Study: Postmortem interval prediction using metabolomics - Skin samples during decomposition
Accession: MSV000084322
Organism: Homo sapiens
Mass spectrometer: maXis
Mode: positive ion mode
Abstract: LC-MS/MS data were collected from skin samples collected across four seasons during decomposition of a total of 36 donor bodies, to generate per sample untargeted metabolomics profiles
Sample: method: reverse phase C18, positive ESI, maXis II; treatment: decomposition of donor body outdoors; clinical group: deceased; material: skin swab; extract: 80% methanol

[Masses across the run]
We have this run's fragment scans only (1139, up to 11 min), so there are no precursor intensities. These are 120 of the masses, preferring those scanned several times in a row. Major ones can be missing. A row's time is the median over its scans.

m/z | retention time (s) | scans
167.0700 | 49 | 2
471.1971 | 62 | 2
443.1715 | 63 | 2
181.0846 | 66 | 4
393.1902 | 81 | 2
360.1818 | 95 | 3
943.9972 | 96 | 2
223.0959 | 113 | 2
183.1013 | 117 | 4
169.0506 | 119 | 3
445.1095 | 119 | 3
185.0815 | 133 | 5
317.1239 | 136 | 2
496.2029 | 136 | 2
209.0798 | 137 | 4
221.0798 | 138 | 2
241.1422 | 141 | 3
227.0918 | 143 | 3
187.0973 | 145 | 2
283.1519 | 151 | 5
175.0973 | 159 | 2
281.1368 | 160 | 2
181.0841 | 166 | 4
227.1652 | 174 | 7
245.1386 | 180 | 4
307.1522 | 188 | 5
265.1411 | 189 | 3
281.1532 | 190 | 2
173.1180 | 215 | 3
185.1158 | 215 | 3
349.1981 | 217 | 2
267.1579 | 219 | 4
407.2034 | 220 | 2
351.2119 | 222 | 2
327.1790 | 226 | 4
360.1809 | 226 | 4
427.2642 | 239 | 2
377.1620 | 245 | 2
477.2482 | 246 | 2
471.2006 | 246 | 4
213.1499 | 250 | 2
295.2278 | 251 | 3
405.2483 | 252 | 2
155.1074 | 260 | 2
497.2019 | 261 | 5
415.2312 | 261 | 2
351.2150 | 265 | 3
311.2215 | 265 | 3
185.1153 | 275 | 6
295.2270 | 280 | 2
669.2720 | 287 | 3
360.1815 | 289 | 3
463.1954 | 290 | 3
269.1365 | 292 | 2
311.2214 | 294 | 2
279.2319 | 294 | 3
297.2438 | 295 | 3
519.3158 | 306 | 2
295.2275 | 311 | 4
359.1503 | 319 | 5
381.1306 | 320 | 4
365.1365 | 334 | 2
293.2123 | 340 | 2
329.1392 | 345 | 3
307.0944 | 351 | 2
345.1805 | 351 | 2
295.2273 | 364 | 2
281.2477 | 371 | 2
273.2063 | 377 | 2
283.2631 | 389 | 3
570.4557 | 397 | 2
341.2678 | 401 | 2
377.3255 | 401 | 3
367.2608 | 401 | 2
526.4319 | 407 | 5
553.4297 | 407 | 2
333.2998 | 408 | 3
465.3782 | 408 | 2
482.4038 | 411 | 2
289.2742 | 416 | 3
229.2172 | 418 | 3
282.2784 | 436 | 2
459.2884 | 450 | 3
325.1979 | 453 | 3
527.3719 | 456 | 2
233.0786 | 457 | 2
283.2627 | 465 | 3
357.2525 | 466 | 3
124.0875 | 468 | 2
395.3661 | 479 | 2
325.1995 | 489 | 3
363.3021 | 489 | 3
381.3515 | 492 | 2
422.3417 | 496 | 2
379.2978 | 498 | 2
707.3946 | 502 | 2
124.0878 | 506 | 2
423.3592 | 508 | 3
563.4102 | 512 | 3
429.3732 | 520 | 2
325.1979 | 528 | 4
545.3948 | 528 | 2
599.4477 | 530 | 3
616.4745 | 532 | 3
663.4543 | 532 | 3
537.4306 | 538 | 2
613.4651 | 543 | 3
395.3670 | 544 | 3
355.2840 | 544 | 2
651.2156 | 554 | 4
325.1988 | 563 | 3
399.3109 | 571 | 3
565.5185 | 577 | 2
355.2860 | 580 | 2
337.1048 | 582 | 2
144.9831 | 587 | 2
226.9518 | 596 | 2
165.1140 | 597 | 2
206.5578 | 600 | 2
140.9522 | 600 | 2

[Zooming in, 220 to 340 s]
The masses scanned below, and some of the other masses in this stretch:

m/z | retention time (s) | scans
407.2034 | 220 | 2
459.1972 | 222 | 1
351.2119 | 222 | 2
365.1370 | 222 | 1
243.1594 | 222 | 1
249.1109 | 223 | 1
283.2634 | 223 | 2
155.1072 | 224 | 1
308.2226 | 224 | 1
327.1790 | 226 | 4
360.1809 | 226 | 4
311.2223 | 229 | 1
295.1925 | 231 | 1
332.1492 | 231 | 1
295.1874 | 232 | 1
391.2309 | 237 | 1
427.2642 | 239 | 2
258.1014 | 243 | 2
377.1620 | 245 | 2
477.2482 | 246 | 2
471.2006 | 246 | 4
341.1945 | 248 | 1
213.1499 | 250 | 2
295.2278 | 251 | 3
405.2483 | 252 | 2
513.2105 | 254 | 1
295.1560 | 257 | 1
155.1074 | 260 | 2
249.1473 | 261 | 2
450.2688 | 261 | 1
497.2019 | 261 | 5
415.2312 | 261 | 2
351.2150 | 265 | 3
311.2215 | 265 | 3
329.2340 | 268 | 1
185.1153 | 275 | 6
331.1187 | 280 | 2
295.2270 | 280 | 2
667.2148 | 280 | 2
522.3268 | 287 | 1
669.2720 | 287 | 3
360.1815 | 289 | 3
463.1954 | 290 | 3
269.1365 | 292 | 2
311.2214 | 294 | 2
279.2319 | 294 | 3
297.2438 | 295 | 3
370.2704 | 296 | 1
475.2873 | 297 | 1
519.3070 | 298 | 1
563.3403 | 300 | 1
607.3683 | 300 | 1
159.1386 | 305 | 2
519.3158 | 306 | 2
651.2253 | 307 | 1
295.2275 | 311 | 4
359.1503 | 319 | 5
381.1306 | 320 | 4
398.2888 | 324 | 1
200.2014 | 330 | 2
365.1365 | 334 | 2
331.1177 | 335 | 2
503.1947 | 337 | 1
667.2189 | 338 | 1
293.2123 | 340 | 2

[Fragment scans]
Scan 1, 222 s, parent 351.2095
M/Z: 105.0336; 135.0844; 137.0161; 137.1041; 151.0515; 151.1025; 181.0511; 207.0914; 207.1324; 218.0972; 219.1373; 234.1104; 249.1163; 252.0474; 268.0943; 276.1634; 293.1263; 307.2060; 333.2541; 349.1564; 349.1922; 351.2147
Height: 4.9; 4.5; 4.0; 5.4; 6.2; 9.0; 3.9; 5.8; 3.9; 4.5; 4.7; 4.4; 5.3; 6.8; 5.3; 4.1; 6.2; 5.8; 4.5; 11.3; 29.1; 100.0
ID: Tentative composition C18H32NaO5+. This scan alone may not settle the call.

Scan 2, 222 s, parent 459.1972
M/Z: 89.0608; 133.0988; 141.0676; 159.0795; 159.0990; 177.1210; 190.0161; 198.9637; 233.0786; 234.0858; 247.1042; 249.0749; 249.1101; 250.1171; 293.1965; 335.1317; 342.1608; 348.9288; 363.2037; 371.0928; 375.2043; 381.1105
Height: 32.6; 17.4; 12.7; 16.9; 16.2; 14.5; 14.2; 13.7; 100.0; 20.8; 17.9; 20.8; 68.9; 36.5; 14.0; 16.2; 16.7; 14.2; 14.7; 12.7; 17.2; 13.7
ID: Fragments with one fitting formula: 89.0608 C4H9O2+. Often a marker: 89.0608 (polyethylene glycol unit); isomers are possible.

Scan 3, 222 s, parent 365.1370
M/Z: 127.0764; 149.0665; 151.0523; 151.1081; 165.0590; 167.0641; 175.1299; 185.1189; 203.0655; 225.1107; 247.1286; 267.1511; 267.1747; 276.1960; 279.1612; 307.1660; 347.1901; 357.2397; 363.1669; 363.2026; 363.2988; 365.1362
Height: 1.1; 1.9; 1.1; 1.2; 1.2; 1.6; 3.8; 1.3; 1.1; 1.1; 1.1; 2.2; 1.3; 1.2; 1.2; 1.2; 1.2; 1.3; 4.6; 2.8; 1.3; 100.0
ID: The ion is C20H22NaO5+. Another ion of the same compound would help confirm this.

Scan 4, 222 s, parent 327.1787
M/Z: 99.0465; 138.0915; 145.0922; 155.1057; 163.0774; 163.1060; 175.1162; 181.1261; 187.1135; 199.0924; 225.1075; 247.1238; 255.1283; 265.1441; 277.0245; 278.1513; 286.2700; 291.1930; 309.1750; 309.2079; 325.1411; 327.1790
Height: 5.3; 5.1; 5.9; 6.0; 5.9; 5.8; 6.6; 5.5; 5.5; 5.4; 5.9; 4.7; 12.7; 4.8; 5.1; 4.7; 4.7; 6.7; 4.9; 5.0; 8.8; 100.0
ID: The ion is C15H28NaO6+. Another ion of the same compound would help confirm this.

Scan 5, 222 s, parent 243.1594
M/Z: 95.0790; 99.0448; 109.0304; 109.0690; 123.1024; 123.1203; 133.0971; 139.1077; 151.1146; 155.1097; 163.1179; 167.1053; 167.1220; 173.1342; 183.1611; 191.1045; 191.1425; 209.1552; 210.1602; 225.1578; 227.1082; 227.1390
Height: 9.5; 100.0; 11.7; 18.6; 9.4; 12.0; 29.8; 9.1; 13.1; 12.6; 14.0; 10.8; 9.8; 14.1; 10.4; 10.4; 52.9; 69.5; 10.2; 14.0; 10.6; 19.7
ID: Tentative composition C13H23O4+. This scan alone may not settle the call.

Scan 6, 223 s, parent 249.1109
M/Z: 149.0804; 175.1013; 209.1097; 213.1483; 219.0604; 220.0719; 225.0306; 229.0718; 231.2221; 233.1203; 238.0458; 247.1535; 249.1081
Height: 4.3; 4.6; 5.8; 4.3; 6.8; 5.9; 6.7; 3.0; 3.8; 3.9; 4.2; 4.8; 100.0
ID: Tentative composition C12H18NaO4+. Another ion of the same compound would help confirm this.

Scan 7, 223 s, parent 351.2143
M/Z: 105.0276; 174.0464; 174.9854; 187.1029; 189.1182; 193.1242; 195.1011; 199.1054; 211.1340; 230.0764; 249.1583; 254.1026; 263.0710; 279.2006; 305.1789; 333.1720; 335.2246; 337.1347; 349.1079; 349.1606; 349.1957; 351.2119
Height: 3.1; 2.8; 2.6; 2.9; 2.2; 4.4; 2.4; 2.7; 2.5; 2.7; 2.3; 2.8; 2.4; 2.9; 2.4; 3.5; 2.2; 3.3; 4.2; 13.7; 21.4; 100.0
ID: Tentative composition C18H32NaO5+. This scan alone may not settle the call.

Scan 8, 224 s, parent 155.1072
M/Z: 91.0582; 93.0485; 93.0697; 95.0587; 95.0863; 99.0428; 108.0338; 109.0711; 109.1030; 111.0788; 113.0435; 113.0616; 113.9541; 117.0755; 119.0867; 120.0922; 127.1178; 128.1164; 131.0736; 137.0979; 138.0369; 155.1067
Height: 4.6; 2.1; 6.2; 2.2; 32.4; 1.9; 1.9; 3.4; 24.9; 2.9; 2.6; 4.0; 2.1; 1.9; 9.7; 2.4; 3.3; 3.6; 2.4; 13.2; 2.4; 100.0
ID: Neutral losses: H2O to 137.0979, 2 H2O to 119.0867, CH2O2 to 109.1030, C2H4O2 to 95.0863. Peaks explained: 137.0979 C9H13O+, 109.1030 C8H13+, 95.0863 C7H11+. Ion C9H15O2+, likely [M+H]+ of C9H14O2; structure open.
Chance of each structure for C9H14O2 [M+H]+:
  5-pent-1-enyloxolan-2-one, CCCC=CC1CCC(=O)O1, p=13%
  5-(3-methylbut-1-enyl)oxolan-2-one, CC(C)C=CC1CCC(=O)O1, p=4%
  something else, p=83%

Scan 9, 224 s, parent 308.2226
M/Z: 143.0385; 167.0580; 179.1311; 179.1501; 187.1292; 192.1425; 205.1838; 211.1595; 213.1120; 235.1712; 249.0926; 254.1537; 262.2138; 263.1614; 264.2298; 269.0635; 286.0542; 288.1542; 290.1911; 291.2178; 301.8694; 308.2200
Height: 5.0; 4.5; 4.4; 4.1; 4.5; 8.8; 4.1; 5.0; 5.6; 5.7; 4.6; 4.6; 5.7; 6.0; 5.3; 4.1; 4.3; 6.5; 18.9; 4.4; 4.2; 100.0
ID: Tentative composition C18H30NO3+. This scan alone may not settle the call.

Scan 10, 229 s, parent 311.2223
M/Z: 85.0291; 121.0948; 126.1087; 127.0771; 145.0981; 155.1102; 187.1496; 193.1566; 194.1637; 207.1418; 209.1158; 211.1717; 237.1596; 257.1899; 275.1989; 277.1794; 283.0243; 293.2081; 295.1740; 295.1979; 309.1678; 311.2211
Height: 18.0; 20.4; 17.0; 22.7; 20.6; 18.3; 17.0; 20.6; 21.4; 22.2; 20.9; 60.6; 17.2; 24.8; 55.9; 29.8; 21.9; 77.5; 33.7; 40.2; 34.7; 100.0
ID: Neutral losses: 3 H2O to 257.1899. Tentative composition C18H31O4+. This scan alone may not settle the call. Much of the strong signal is not assigned to this ion.

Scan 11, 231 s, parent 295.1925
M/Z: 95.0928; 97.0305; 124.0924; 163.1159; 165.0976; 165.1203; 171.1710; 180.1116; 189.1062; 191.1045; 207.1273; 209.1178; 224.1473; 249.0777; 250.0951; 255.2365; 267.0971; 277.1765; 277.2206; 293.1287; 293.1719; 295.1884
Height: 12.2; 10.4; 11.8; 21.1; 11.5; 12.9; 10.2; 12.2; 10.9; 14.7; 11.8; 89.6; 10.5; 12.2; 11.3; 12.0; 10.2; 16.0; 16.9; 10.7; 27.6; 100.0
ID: Tentative composition C17H27O4+. This scan alone may not settle the call.

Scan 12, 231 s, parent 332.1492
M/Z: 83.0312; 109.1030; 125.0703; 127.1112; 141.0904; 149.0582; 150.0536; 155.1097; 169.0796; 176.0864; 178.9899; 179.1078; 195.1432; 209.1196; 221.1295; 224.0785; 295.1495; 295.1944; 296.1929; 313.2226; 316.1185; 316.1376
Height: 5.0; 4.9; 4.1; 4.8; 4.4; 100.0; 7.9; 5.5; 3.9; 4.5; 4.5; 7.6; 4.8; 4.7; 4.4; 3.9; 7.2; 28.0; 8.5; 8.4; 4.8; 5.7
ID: Tentative composition C18H22NO5+. This scan alone may not settle the call.

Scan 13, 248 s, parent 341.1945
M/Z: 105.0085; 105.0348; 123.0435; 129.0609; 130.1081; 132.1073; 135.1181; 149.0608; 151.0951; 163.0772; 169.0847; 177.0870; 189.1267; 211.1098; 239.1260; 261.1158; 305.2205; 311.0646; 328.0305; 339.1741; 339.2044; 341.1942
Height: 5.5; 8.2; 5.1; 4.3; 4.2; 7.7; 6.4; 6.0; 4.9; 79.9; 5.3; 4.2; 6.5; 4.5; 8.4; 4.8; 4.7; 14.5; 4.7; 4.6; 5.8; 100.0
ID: Tentative composition C18H29O6+. Another ion of the same compound would help confirm this.

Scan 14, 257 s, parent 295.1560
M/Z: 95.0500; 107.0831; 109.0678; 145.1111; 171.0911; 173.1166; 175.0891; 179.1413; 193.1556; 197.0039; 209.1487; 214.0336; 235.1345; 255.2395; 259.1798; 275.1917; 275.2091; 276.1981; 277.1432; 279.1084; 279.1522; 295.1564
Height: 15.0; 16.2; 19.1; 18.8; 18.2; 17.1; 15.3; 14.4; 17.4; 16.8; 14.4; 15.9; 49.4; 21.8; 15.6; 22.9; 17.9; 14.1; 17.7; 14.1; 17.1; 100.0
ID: Neutral losses: HCl to 259.1798, C2H4O2 to 235.1345.

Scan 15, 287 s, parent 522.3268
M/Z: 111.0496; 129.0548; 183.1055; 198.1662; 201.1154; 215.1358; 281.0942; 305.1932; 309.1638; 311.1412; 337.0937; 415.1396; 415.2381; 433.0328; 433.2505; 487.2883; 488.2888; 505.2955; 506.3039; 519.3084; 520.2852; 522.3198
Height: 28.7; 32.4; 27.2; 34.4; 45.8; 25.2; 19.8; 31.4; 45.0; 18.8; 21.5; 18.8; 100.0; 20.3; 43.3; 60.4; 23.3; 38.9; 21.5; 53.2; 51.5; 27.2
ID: Neutral losses: H2O + NH3 to 487.2883.

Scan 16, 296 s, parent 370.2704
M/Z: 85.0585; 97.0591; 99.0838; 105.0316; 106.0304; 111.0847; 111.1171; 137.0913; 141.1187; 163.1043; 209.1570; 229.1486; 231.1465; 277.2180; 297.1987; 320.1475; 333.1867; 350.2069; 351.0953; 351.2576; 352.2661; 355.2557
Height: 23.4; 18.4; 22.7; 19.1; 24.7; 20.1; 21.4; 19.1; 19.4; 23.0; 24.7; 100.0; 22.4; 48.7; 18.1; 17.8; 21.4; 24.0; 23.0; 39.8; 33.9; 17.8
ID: Fragments with one fitting formula: 111.1171 C8H15+. Tentative formulas, best first: C24H36NO2+ 0.09.

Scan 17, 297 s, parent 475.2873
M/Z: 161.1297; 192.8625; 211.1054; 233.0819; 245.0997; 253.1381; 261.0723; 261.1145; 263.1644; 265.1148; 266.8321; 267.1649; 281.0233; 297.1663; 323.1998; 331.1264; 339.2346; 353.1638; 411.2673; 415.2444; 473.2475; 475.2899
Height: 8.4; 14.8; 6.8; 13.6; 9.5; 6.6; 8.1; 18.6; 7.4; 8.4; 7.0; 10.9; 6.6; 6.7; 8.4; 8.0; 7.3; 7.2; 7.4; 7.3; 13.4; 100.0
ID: The ion is C22H44NaO9+. Another ion of the same compound would help confirm this.

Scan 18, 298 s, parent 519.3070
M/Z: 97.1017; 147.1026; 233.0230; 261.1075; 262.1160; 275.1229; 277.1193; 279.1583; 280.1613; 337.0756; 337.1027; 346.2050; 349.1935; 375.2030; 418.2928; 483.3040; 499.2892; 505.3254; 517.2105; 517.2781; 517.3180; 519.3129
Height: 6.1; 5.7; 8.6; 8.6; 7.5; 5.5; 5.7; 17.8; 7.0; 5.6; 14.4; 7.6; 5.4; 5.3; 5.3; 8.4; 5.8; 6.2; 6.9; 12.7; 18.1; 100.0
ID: Tentative composition C24H48NaO10+. Another ion of the same compound would help confirm this.

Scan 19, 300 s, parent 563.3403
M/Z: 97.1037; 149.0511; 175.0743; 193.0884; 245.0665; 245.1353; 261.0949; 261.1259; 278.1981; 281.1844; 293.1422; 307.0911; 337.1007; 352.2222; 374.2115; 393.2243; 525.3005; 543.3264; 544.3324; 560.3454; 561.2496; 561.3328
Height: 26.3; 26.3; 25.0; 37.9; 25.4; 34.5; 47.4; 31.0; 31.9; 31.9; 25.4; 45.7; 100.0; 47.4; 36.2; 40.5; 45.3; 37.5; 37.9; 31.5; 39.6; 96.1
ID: The ion is C26H52NaO11+. Another ion of the same compound would help confirm this.

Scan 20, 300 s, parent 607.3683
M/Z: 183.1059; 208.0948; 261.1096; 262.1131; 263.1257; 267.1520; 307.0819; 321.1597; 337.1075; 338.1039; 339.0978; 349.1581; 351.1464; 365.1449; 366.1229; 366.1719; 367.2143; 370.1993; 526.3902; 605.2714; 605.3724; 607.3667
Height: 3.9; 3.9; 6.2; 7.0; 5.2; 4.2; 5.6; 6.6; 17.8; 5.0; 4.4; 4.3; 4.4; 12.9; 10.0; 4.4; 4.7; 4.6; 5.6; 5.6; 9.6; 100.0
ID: The ion is C28H56NaO12+. Another ion of the same compound would help confirm this.

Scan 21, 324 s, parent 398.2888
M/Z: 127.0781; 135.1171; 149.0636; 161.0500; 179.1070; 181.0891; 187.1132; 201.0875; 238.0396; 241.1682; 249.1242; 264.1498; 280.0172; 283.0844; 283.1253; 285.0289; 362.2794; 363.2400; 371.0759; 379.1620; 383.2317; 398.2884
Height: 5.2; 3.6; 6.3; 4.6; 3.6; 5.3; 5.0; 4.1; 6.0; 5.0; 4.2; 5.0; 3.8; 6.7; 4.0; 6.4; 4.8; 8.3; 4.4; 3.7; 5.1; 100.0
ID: The ion is C20H41NNaO5+. Another ion of the same compound would help confirm this.

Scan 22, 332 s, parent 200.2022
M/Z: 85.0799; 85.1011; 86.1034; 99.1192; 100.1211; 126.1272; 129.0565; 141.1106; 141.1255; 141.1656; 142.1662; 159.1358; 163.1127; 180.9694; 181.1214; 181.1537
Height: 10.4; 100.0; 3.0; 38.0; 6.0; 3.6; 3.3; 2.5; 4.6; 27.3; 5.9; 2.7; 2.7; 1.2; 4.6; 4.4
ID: The ion is C12H26NO+. This scan alone may not settle the call.

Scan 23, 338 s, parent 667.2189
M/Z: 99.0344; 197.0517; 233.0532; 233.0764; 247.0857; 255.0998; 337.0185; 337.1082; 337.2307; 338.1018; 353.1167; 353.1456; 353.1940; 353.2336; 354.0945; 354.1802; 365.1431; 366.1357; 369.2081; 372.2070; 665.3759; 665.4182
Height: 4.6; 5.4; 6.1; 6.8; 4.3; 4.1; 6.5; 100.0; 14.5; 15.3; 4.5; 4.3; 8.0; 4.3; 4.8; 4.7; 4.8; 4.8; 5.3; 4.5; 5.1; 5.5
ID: Tentative formulas, best first: C35H41O9P2+ 0.18.

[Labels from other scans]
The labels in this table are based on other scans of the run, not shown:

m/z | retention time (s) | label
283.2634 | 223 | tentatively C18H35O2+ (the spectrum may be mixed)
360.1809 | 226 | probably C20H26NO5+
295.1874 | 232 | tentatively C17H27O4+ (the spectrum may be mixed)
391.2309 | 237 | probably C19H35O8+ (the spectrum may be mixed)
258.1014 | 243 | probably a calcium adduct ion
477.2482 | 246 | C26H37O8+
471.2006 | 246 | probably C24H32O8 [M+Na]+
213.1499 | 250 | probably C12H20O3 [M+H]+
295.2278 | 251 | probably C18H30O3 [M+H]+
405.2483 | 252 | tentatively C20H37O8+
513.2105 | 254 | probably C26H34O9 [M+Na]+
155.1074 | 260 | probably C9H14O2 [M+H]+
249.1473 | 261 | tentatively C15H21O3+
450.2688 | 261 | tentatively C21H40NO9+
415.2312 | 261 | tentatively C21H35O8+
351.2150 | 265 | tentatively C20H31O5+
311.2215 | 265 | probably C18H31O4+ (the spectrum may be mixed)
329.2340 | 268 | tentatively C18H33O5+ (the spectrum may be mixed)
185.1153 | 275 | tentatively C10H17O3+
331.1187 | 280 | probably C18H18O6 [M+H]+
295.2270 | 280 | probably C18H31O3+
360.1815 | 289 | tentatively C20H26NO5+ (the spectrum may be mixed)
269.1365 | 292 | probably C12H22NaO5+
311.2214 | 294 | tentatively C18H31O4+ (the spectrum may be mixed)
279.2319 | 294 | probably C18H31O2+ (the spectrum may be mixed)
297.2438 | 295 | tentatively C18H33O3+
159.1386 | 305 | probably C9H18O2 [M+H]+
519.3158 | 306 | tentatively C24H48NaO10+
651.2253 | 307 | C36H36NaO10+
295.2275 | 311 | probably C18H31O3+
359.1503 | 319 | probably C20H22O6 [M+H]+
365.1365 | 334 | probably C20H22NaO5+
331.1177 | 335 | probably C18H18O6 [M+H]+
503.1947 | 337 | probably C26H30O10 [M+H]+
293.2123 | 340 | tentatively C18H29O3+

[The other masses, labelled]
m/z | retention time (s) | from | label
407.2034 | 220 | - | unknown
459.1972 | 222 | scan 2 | unknown
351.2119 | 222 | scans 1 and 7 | tentatively C18H32NaO5+
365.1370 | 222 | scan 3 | probably C20H22NaO5+
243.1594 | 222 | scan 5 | tentatively C13H23O4+
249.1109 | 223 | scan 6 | tentatively C12H18NaO4+
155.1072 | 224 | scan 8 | probably C9H14O2 [M+H]+
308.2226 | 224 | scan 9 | tentatively C18H30NO3+
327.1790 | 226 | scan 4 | probably C15H28NaO6+
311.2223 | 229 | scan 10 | tentatively C18H31O4+ (the spectrum may be mixed)
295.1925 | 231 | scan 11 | tentatively C17H27O4+
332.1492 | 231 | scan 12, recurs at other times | tentatively C18H22NO5+ (perhaps background, or a peak's tail)
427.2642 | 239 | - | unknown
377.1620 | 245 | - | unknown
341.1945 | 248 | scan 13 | tentatively C18H29O6+
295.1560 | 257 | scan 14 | unknown
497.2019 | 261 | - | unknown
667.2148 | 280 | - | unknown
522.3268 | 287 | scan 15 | unknown
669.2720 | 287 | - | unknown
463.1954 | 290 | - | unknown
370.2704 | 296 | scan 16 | unknown
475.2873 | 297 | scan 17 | probably C22H44NaO9+
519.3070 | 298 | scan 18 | tentatively C24H48NaO10+
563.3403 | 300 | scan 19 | probably C26H52NaO11+
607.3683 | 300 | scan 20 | probably C28H56NaO12+
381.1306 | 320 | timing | probably [M+Na]+ of the molecule that gives 359.1503 (C20H22O6)
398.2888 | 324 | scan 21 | probably C20H41NNaO5+
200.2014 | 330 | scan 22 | probably C12H26NO+
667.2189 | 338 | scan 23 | unknown

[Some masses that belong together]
- At 319 s, 2 masses probably come from one molecule, C20H22O6: 359.1503 [M+H]+ and 381.1306 [M+Na]+.